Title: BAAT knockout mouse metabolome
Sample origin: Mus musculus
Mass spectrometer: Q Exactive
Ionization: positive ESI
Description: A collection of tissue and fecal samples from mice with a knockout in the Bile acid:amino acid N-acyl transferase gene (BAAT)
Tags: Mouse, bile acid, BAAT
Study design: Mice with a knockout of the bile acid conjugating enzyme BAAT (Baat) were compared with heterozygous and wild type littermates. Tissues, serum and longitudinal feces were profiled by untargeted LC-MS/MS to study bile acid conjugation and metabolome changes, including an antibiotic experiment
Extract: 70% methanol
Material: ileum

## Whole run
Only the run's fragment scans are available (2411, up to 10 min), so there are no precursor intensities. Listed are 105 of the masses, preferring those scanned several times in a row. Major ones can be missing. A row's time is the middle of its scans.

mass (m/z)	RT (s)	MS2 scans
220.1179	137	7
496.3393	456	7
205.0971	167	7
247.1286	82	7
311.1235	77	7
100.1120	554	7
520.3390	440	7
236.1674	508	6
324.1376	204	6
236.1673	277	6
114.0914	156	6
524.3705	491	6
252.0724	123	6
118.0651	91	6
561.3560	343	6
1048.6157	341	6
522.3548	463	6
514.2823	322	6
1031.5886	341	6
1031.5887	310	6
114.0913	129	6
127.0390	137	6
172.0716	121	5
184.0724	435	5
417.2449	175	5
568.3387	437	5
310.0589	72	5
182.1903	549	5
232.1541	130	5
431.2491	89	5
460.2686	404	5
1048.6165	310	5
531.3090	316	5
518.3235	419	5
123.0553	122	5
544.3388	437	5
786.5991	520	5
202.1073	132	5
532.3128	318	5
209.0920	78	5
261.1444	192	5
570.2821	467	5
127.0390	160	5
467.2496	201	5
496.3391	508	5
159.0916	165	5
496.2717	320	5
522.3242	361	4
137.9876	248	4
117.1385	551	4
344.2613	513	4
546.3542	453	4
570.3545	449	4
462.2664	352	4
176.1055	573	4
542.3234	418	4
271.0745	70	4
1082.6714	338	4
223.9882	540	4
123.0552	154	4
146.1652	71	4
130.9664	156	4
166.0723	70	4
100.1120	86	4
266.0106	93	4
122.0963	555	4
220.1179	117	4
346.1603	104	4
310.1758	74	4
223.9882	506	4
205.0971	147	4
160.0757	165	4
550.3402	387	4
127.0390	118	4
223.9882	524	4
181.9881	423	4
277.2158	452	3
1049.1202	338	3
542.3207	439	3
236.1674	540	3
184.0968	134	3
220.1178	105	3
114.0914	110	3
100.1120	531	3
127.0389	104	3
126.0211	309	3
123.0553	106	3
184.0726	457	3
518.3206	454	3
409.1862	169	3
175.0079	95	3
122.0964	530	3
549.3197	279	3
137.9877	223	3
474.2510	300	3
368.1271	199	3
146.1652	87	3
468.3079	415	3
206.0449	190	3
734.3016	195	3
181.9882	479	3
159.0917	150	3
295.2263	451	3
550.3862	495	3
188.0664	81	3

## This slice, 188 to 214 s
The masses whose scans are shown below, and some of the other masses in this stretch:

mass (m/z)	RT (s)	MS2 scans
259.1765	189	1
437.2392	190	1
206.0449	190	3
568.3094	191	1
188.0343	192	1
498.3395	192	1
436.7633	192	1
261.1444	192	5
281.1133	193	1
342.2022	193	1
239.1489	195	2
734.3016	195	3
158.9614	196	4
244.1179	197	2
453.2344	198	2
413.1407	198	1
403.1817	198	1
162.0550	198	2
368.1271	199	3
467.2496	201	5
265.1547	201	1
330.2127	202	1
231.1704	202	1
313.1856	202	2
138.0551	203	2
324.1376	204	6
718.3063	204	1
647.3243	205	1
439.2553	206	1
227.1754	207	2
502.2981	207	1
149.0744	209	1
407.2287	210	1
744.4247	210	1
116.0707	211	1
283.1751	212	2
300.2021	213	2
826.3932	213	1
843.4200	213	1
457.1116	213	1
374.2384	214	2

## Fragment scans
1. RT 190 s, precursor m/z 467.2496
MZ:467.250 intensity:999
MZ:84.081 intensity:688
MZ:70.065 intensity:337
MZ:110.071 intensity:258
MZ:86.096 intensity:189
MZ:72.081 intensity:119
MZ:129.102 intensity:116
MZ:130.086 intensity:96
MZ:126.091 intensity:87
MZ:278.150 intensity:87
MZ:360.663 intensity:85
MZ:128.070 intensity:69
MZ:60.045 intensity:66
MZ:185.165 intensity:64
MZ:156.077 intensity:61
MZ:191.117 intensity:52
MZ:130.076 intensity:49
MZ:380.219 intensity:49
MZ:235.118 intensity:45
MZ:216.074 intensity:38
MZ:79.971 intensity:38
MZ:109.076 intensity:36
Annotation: Best ion formula, uncertain: C22H35N4O7+. A better scan would help confirm this. (p = 0.68).
Assigned peaks: 60.045 = C2H6NO+; 70.065 = C4H8N+; 72.081 = C4H10N+; 84.081 = C5H10N+; 86.096 = C5H12N+; 109.076 = C6H9N2+; 110.071 = C5H8N3+; 126.091 = C7H12NO+; 128.070 = C6H10NO2+; 129.102 = C6H13N2O+; 130.086 = C6H12NO2+; 156.077 = C6H10N3O2+; 185.165 = C10H21N2O+; 191.117 = C11H15N2O+; 235.118 = C11H15N4O2+; 278.150 = C14H20N3O3+; 467.250 = C22H35N4O7+ (precursor)

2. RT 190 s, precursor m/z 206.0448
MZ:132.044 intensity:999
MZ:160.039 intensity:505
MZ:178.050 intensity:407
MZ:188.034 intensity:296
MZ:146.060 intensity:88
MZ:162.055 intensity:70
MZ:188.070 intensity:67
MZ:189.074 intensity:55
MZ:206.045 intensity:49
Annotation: [M+H]+ of C10H7NO4; best candidate, uncertain: xanthurenic acid, O=C(O)c1cc(O)c2cccc(O)c2n1. (p = 0.64).
Assigned peaks: 132.044 = C8H6NO+ loss of C2H2O3; 160.039 = C9H6NO2+ loss of CH2O2; 162.055 = C9H8NO2+ loss of CO2; 178.050 = C9H8NO3+ loss of CO; 188.034 = C10H6NO3+ loss of H2O; 206.045 = C10H8NO4+ (precursor)
Ranked candidates for C10H7NO4 [M+H]+: xanthurenic acid, O=C(O)c1cc(O)c2cccc(O)c2n1: 0.64; something else: 0.36

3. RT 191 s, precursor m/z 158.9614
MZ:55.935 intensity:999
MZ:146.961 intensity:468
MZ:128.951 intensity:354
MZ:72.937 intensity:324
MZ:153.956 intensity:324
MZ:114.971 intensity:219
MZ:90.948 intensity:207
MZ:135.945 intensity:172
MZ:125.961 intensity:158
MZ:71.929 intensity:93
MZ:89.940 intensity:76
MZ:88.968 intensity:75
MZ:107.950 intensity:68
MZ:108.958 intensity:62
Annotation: Likely salt cluster ion. (p = 0.80)

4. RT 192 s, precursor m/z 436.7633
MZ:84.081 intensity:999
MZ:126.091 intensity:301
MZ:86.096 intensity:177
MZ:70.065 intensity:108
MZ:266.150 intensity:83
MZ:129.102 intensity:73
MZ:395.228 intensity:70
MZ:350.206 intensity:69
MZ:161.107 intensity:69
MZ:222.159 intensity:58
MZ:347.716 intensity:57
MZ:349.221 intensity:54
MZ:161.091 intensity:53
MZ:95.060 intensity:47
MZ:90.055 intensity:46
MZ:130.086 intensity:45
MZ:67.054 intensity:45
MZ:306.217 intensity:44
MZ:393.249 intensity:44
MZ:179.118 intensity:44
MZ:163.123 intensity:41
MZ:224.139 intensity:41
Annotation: Fragments with one fitting formula: 161.107 C10H13N2+, 161.091 C6H13N2O3+, 129.102 C6H13N2O+, 126.091 C7H12NO+, 86.096 C5H12N+, 84.081 C5H10N+, 70.065 C4H8N+. No formula scored well. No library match.

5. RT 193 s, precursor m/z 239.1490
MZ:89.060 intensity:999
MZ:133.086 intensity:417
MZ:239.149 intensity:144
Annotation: Likely pentaethylene glycol, OCCOCCOCCOCCOCCO (C10H22O6, [M+H]+). (p = 0.90). Likely class: Organooxygen compounds.
Assigned peaks: 89.060 = C4H9O2+ from *CCOCCO; 133.086 = C6H13O3+ from *CCOCCOCCO; 239.149 = C10H23O6+ (precursor)
Ranked candidates for C10H22O6 [M+H]+: pentaethylene glycol, OCCOCCOCCOCCOCCO: 0.90; something else: 0.10

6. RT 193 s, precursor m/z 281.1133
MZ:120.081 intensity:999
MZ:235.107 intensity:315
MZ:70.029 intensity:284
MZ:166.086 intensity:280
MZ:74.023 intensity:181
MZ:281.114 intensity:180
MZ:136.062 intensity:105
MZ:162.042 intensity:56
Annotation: [M+H]+ of C13H16N2O5; best candidate, uncertain: beta-aspartyl-phenylalanine, NC(CC(=O)NC(Cc1ccccc1)C(=O)O)C(=O)O. (p = 0.60).
Assigned peaks: 70.029 = C3H4NO+; 74.023 = C2H4NO2+; 120.081 = C8H10N+; 136.062 = C7H8N2O+•; 166.086 = C9H12NO2+; 235.107 = C12H15N2O3+ loss of CH2O2; 281.114 = C13H17N2O5+ (precursor)
Ranked candidates for C13H16N2O5 [M+H]+: beta-aspartyl-phenylalanine, NC(CC(=O)NC(Cc1ccccc1)C(=O)O)C(=O)O: 0.60; Asp-Phe, NC(CC(=O)O)C(=O)NC(Cc1ccccc1)C(=O)O: 0.05; something else: 0.35

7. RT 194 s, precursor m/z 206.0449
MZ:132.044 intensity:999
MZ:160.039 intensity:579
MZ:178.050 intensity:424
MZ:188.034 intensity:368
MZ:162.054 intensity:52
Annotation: [M+H]+ of C10H7NO4; best candidate, uncertain: xanthurenic acid, O=C(O)c1cc(O)c2cccc(O)c2n1. (p = 0.64).
Assigned peaks: 132.044 = C8H6NO+ loss of C2H2O3; 160.039 = C9H6NO2+ loss of CH2O2; 162.054 = C9H8NO2+ loss of CO2; 178.050 = C9H8NO3+ loss of CO; 188.034 = C10H6NO3+ loss of H2O
Ranked candidates for C10H7NO4 [M+H]+: xanthurenic acid, O=C(O)c1cc(O)c2cccc(O)c2n1: 0.64; something else: 0.36

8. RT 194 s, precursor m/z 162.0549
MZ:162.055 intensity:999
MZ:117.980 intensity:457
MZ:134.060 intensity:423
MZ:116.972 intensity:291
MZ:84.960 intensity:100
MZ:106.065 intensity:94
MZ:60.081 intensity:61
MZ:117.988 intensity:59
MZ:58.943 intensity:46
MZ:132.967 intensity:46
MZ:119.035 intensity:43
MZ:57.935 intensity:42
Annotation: Composition C9H8NO2+; not identified further.

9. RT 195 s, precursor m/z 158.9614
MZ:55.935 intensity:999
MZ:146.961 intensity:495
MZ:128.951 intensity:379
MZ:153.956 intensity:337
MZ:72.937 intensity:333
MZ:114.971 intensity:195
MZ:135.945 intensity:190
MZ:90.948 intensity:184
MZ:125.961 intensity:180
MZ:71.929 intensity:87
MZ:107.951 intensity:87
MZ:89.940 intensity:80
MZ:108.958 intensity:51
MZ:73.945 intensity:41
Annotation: Likely salt cluster ion. (p = 0.80)

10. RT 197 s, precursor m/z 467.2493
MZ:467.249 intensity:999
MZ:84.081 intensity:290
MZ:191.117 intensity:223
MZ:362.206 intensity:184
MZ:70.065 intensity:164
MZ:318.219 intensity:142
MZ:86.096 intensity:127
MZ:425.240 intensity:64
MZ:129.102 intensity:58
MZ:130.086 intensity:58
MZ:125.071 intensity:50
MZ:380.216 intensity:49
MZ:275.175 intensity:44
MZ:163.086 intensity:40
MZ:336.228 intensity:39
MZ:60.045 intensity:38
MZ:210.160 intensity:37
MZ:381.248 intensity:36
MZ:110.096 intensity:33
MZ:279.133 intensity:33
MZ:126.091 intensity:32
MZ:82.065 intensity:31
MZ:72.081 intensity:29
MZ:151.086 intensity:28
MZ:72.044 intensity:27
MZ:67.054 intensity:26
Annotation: Best ion formula, uncertain: C22H35N4O7+. A better scan would help confirm this. (p = 0.71).
Assigned peaks: 60.045 = C2H6NO+; 67.054 = C5H7+; 70.065 = C4H8N+; 72.044 = C3H6NO+; 72.081 = C4H10N+; 82.065 = C5H8N+; 84.081 = C5H10N+; 86.096 = C5H12N+; 110.096 = C7H12N+; 125.071 = C6H9N2O+; 126.091 = C7H12NO+; 129.102 = C6H13N2O+; 130.086 = C6H12NO2+; 151.086 = C8H11N2O+; 163.086 = C9H11N2O+; 191.117 = C11H15N2O+; 210.160 = C11H20N3O+; 275.175 = C16H23N2O2+; 279.133 = C14H19N2O4+; 318.219 = C20H30O3+•; 336.228 = C18H30N3O3+; 362.206 = C19H28N3O4+; 381.248 = C19H33N4O4+ loss of C3H2O3; 425.240 = C20H33N4O6+ loss of C2H2O; 467.249 = C22H35N4O7+ (precursor)

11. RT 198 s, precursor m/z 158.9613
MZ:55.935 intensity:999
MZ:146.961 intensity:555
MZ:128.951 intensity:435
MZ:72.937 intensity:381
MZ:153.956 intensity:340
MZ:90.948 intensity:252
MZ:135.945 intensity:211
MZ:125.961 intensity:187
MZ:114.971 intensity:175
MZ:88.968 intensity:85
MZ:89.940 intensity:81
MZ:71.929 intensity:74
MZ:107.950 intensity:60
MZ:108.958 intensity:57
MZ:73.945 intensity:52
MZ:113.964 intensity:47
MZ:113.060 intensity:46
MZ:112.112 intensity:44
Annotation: Likely salt cluster ion. (p = 0.80)

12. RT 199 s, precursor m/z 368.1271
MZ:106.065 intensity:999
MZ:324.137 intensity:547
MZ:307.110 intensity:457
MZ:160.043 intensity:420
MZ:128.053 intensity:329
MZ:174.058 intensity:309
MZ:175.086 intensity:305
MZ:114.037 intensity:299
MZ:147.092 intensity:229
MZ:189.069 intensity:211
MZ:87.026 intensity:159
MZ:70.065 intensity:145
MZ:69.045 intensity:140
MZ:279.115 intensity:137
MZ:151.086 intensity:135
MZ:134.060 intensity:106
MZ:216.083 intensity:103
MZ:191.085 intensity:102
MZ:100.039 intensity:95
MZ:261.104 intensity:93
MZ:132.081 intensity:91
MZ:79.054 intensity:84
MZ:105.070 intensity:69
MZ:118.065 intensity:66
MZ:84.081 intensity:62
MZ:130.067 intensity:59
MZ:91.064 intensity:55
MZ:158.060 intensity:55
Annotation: Tentatively CC1(C)SC(C(NC(=O)C(N)c2ccccc2)C(=O)O)NC1C(=O)O or a related isomer (C16H21N3O5S, [M+H]+). (p = 0.59). Likely class: Carboxylic acids and derivatives.
Assigned peaks: 69.045 = C3H5N2+; 70.065 = C4H8N+; 79.054 = C6H7+; 84.081 = C5H10N+; 87.026 = C4H7S+; 100.039 = C4H6NO2+; 105.070 = C8H9+; 106.065 = C7H8N+; 114.037 = C5H8NS+; 118.065 = C8H8N+; 128.053 = C6H10NS+; 132.081 = C9H10N+; 134.060 = C8H8NO+; 147.092 = C9H11N2+; 151.086 = C8H11N2O+; 158.060 = C10H8NO+; 160.043 = C6H10NO2S+; 174.058 = C7H12NO2S+; 175.086 = C10H11N2O+; 279.115 = C14H19N2O2S+ loss of C2H3NO3; 307.110 = C15H19N2O3S+ loss of CH3NO2; 324.137 = C15H22N3O3S+ loss of CO2

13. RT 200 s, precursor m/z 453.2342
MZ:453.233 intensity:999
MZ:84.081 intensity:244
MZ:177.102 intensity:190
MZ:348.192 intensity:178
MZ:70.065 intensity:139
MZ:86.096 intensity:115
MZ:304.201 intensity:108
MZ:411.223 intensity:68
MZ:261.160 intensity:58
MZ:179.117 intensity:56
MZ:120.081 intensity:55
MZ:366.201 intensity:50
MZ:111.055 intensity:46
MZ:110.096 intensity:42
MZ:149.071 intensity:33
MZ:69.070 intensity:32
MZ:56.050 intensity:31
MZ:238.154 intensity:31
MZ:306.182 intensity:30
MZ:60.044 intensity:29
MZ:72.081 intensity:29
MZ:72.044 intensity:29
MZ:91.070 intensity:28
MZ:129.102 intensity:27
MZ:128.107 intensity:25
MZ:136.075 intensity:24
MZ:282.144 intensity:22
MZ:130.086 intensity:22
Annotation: Best ion formula, uncertain: C21H33N4O7+. Another ion of the same compound would help confirm this. (p = 0.81).
Assigned peaks: 56.050 = C3H6N+; 60.044 = C2H6NO+; 69.070 = C5H9+; 70.065 = C4H8N+; 72.044 = C3H6NO+; 72.081 = C4H10N+; 84.081 = C5H10N+; 86.096 = C5H12N+; 110.096 = C7H12N+; 111.055 = C5H7N2O+; 120.081 = C8H10N+; 128.107 = C7H14NO+; 129.102 = C6H13N2O+; 130.086 = C6H12NO2+; 136.075 = C8H10NO+; 149.071 = C8H9N2O+; 177.102 = C10H13N2O+; 179.117 = C10H15N2O+; 238.154 = C12H20N3O2+; 261.160 = C15H21N2O2+; 282.144 = C13H20N3O4+; 304.201 = C17H26N3O2+; 348.192 = C18H26N3O4+; 366.201 = C18H28N3O5+ loss of C3H5NO2; 411.223 = C19H31N4O6+ loss of C2H2O; 453.233 = C21H33N4O7+ (precursor)

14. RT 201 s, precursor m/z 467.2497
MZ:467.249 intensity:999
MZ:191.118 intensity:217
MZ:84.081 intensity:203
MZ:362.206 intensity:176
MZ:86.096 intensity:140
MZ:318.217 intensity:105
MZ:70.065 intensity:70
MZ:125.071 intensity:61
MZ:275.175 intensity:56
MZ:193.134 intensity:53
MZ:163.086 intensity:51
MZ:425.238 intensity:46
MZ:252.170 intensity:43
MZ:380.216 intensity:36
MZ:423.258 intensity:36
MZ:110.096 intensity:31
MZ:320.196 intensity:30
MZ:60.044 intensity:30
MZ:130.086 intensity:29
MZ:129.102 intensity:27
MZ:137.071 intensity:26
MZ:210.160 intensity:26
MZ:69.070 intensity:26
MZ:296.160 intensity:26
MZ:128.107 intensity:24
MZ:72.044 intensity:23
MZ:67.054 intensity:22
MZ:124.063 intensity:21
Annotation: Best ion formula, uncertain: C22H35N4O7+. (p = 0.66). Likely class: Carboxylic acids and derivatives.
Assigned peaks: 60.044 = C2H6NO+; 67.054 = C5H7+; 69.070 = C5H9+; 70.065 = C4H8N+; 72.044 = C3H6NO+; 84.081 = C5H10N+; 86.096 = C5H12N+; 110.096 = C7H12N+; 125.071 = C6H9N2O+; 128.107 = C7H14NO+; 129.102 = C6H13N2O+; 130.086 = C6H12NO2+; 137.071 = C7H9N2O+; 163.086 = C9H11N2O+; 191.118 = C11H15N2O+; 193.134 = C11H17N2O+; 210.160 = C11H20N3O+; 252.170 = C13H22N3O2+; 275.175 = C16H23N2O2+; 296.160 = C14H22N3O4+; 318.217 = C18H28N3O2+; 320.196 = C17H26N3O3+; 362.206 = C19H28N3O4+; 380.216 = C19H30N3O5+ loss of C3H5NO2; 423.258 = C21H35N4O5+ loss of CO2; 425.238 = C20H33N4O6+ loss of C2H2O; 467.249 = C22H35N4O7+ (precursor)
Ranked candidates for C22H34N4O7 [M+H]+: CC(=O)NC(CCCCN=c1ccn(CCCCC(NC(C)=O)C(=O)O)c(C)c1O)C(=O)O: 0.11; something else: 0.89

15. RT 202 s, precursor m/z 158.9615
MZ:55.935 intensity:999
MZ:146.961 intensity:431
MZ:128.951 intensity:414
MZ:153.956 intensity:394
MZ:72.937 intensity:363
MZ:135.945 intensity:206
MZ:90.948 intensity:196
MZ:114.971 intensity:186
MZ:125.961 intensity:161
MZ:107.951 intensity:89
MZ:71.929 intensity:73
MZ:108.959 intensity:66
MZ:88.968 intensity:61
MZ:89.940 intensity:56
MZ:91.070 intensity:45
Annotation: Likely salt cluster ion. (p = 0.80)

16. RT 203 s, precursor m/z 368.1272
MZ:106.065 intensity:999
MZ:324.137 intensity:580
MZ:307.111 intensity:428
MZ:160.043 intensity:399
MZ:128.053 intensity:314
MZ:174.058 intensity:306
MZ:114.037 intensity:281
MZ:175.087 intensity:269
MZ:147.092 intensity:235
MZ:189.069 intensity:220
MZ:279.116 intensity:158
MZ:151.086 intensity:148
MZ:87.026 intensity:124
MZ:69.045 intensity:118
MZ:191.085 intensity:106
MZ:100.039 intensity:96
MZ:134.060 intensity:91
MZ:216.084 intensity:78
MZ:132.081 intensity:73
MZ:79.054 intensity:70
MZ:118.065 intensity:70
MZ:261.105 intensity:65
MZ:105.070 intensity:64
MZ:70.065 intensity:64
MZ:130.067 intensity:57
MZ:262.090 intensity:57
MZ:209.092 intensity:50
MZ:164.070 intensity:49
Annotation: Tentatively CC1(C)SC(C(NC(=O)C(N)c2ccccc2)C(=O)O)NC1C(=O)O or a related isomer (C16H21N3O5S, [M+H]+). (p = 0.59). Likely class: Carboxylic acids and derivatives.
Assigned peaks: 69.045 = C3H5N2+; 70.065 = C4H8N+; 79.054 = C6H7+; 87.026 = C4H7S+; 100.039 = C4H6NO2+; 105.070 = C8H9+; 106.065 = C7H8N+; 114.037 = C5H8NS+; 118.065 = C8H8N+; 128.053 = C6H10NS+; 132.081 = C9H10N+; 134.060 = C8H8NO+; 147.092 = C9H11N2+; 151.086 = C8H11N2O+; 160.043 = C6H10NO2S+; 164.070 = C9H10NO2+; 174.058 = C7H12NO2S+; 175.087 = C10H11N2O+; 209.092 = C10H13N2O3+; 216.084 = C13H14NS+; 261.105 = C14H17N2OS+; 262.090 = C14H16NO2S+; 279.116 = C14H19N2O2S+ loss of C2H3NO3; 307.111 = C15H19N2O3S+ loss of CH3NO2; 324.137 = C15H22N3O3S+ loss of CO2

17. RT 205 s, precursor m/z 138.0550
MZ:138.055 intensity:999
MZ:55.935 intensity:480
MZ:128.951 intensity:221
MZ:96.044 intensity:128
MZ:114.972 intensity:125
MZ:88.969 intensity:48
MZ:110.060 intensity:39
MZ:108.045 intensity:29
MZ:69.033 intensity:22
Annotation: Composition C7H8NO2+; not identified further.

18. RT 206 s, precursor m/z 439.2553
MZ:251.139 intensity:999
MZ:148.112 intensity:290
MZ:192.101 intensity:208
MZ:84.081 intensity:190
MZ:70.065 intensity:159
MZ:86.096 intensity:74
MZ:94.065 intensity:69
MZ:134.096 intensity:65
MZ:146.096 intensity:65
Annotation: Fragments with one fitting formula: 148.112 C10H14N+, 146.096 C10H12N+, 134.096 C9H12N+, 94.065 C6H8N+, 86.096 C5H12N+, 84.081 C5H10N+, 70.065 C4H8N+. Candidate ion formulas, none certain: C21H35N4O6+, score 0.10. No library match.

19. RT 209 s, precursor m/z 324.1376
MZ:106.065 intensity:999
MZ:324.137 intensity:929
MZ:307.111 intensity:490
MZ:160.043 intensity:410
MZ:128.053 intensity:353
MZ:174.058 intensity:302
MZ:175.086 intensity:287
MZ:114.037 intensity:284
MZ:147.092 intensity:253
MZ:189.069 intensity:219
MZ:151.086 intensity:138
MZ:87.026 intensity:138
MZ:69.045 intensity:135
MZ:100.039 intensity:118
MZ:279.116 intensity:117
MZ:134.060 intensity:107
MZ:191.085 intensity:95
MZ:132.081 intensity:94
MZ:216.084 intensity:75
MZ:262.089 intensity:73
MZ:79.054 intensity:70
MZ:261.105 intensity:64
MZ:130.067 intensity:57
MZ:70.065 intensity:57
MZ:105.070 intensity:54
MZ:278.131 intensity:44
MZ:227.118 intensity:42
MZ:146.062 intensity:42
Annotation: Likely CC1(C)SC(CNC(=O)C(N)c2ccccc2)NC1C(=O)O (C15H21N3O3S, [M+H]+). (p = 0.70). Likely class: Carboxylic acids and derivatives.
Assigned peaks: 69.045 = C3H5N2+; 70.065 = C4H8N+; 79.054 = C6H7+ from *c1ccccc1; 87.026 = C4H7S+; 100.039 = C4H6NO2+; 105.070 = C8H9+; 106.065 = C7H8N+ from *C(N)c1ccccc1; 114.037 = C5H8NS+; 128.053 = C6H10NS+; 132.081 = C9H10N+; 134.060 = C8H8NO+ from *C(=O)C(N)c1ccccc1; 147.092 = C9H11N2+; 151.086 = C8H11N2O+ from *NC(=O)C(N)c1ccccc1; 160.043 = C6H10NO2S+ from *C1NC(C(=O)O)C(C)(C)S1; 174.058 = C7H12NO2S+ from *CC1NC(C(=O)O)C(C)(C)S1; 175.086 = C10H11N2O+; 189.069 = C7H13N2O2S+ from *NCC1NC(C(=O)O)C(C)(C)S1; 191.085 = C7H15N2O2S+ from *NCC1NC(C(=O)O)C(C)(C)S1; 216.084 = C13H14NS+; 227.118 = C14H15N2O+; 261.105 = C14H17N2OS+ loss of CH5NO2; 262.089 = C14H16NO2S+ loss of CH6N2O; 278.131 = C14H20N3OS+ loss of CH2O2; 279.116 = C14H19N2O2S+ loss of CH3NO; 307.111 = C15H19N2O3S+ loss of NH3; 324.137 = C15H22N3O3S+ (precursor)
Ranked candidates for C15H21N3O3S [M+H]+: CC1(C)SC(CNC(=O)C(N)c2ccccc2)NC1C(=O)O: 0.70; something else: 0.30

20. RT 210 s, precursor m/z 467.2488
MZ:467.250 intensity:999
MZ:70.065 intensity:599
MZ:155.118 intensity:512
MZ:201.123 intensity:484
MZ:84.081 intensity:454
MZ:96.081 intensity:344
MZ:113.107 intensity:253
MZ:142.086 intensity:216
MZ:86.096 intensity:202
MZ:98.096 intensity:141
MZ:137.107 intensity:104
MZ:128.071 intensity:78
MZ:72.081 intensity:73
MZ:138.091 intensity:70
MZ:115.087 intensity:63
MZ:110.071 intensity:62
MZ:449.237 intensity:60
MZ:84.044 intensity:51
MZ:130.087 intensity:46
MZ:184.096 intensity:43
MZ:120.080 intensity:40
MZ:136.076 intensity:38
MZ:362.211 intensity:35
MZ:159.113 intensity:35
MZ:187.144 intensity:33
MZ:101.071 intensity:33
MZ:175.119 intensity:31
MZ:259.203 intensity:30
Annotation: Best ion formula, uncertain: C20H36N4NaO7+. Another ion of the same compound would help confirm this. (p = 0.51).
Assigned peaks: 70.065 = C4H8N+; 72.081 = C4H10N+; 84.044 = C4H6NO+; 84.081 = C5H10N+; 86.096 = C5H12N+; 96.081 = C6H10N+; 98.096 = C6H12N+; 101.071 = C4H9N2O+; 110.071 = C5H8N3+; 113.107 = C6H13N2+; 115.087 = C5H11N2O+; 120.080 = C8H10N+; 128.071 = C6H10NO2+; 130.087 = C6H12NO2+; 136.076 = C8H10NO+; 137.107 = C8H13N2+; 138.091 = C8H12NO+; 142.086 = C7H12NO2+; 155.118 = C8H15N2O+; 159.113 = C7H15N2O2+; 175.119 = C6H15N4O2+; 184.096 = C9H14NO3+; 187.144 = C9H19N2O2+; 201.123 = C9H17N2O3+; 259.203 = C16H28NaO+; 449.237 = C20H34N4NaO6+ loss of H2O; 467.250 = C20H36N4NaO7+ (precursor)

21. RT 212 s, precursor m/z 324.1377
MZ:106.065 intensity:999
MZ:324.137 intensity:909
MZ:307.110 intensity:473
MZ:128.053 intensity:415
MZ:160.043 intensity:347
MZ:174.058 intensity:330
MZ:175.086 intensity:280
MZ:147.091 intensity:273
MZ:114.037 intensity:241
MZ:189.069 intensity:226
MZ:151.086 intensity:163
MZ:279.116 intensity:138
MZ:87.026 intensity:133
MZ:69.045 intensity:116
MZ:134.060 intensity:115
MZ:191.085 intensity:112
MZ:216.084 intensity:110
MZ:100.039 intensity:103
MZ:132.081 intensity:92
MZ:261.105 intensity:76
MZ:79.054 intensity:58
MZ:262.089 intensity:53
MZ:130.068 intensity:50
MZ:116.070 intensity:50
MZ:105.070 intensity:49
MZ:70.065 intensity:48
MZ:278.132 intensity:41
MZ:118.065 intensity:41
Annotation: Likely CC1(C)SC(CNC(=O)C(N)c2ccccc2)NC1C(=O)O (C15H21N3O3S, [M+H]+). (p = 0.71). Likely class: Carboxylic acids and derivatives.
Assigned peaks: 69.045 = C3H5N2+; 70.065 = C4H8N+; 79.054 = C6H7+ from *c1ccccc1; 87.026 = C4H7S+; 100.039 = C4H6NO2+; 105.070 = C8H9+; 106.065 = C7H8N+ from *C(N)c1ccccc1; 114.037 = C5H8NS+; 116.070 = C5H10NO2+; 118.065 = C8H8N+; 128.053 = C6H10NS+; 130.068 = C6H12NS+; 132.081 = C9H10N+; 134.060 = C8H8NO+ from *C(=O)C(N)c1ccccc1; 147.091 = C9H11N2+; 151.086 = C8H11N2O+ from *NC(=O)C(N)c1ccccc1; 160.043 = C6H10NO2S+ from *C1NC(C(=O)O)C(C)(C)S1; 174.058 = C7H12NO2S+ from *CC1NC(C(=O)O)C(C)(C)S1; 175.086 = C10H11N2O+; 189.069 = C7H13N2O2S+ from *NCC1NC(C(=O)O)C(C)(C)S1; 191.085 = C7H15N2O2S+ from *NCC1NC(C(=O)O)C(C)(C)S1; 216.084 = C13H14NS+; 261.105 = C14H17N2OS+ loss of CH5NO2; 262.089 = C14H16NO2S+ loss of CH6N2O; 278.132 = C14H20N3OS+ loss of CH2O2; 279.116 = C14H19N2O2S+ loss of CH3NO; 307.110 = C15H19N2O3S+ loss of NH3; 324.137 = C15H22N3O3S+ (precursor)
Ranked candidates for C15H21N3O3S [M+H]+: CC1(C)SC(CNC(=O)C(N)c2ccccc2)NC1C(=O)O: 0.71; something else: 0.29

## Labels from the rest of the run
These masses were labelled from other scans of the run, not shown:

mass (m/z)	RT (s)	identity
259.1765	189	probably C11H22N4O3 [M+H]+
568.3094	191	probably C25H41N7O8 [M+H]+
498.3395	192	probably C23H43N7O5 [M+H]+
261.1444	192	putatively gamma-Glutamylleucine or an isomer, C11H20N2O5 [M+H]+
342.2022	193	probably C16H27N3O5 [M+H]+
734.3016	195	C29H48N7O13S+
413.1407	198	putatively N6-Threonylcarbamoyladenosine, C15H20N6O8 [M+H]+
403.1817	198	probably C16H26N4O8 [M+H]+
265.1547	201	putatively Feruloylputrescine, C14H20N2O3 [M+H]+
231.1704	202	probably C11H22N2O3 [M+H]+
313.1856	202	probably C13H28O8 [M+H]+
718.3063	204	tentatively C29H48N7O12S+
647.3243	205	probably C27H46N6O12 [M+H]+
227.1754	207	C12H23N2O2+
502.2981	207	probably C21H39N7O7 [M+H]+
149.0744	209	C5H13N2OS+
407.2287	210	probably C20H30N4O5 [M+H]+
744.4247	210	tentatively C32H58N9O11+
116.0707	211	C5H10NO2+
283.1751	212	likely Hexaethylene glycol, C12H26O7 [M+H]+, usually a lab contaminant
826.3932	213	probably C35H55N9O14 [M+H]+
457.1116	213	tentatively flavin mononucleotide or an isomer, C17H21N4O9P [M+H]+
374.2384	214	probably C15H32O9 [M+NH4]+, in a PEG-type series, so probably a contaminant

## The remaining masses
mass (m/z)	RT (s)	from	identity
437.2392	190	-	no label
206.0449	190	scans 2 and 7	tentatively xanthurenic acid, C10H7NO4 [M+H]+
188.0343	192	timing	probably [M+H-H2O]+ of the molecule that gives 206.0449 (tentatively xanthurenic acid)
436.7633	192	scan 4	no label
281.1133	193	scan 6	tentatively beta-aspartyl-phenylalanine, C13H16N2O5 [M+H]+
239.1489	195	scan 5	likely pentaethylene glycol, C10H22O6 [M+H]+, usually a lab contaminant
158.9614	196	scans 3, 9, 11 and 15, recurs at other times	probably a salt cluster ion (perhaps background, or a peak's tail)
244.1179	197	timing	probably [M+H-NH3]+ of the molecule that gives 261.1444 (putatively gamma-Glutamylleucine or an isomer)
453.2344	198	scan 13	tentatively C21H33N4O7+
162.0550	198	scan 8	probably C9H8NO2+
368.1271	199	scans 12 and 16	tentatively CC1(C)SC(C(NC(=O)C(N)c2ccccc2)C(=O)O)NC1C(=O)O or an isomer, C16H21N3O5S [M+H]+
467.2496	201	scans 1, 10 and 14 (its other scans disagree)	tentatively C22H35N4O7+
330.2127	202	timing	probably [M+NH4]+ of the molecule that gives 313.1856 (C13H28O8)
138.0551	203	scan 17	probably C7H8NO2+
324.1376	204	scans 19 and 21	likely CC1(C)SC(CNC(=O)C(N)c2ccccc2)NC1C(=O)O, C15H21N3O3S [M+H]+
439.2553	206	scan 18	no label
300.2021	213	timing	probably [M+NH4]+ of the molecule that gives 283.1751 (likely Hexaethylene glycol), usually a lab contaminant
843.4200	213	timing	probably [M+NH4]+ of the molecule that gives 826.3932 (C35H55N9O14)

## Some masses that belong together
- At 190 s, 2 masses probably come from one molecule, tentatively xanthurenic acid (C10H7NO4): 206.0449 [M+H]+ and 188.0343 [M+H-H2O]+.
- At 192 s, 2 masses probably come from one molecule, putatively gamma-Glutamylleucine or an isomer (C11H20N2O5): 261.1444 [M+H]+ and 244.1179 [M+H-NH3]+.
- At 202 s, 2 masses probably come from one molecule, C13H28O8: 313.1856 [M+H]+ and 330.2127 [M+NH4]+.
- At 212 s, 2 masses probably come from one molecule, likely Hexaethylene glycol (C12H26O7), usually a lab contaminant: 283.1751 [M+H]+ and 300.2021 [M+NH4]+.
- At 213 s, 2 masses probably come from one molecule, C35H55N9O14: 826.3932 [M+H]+ and 843.4200 [M+NH4]+.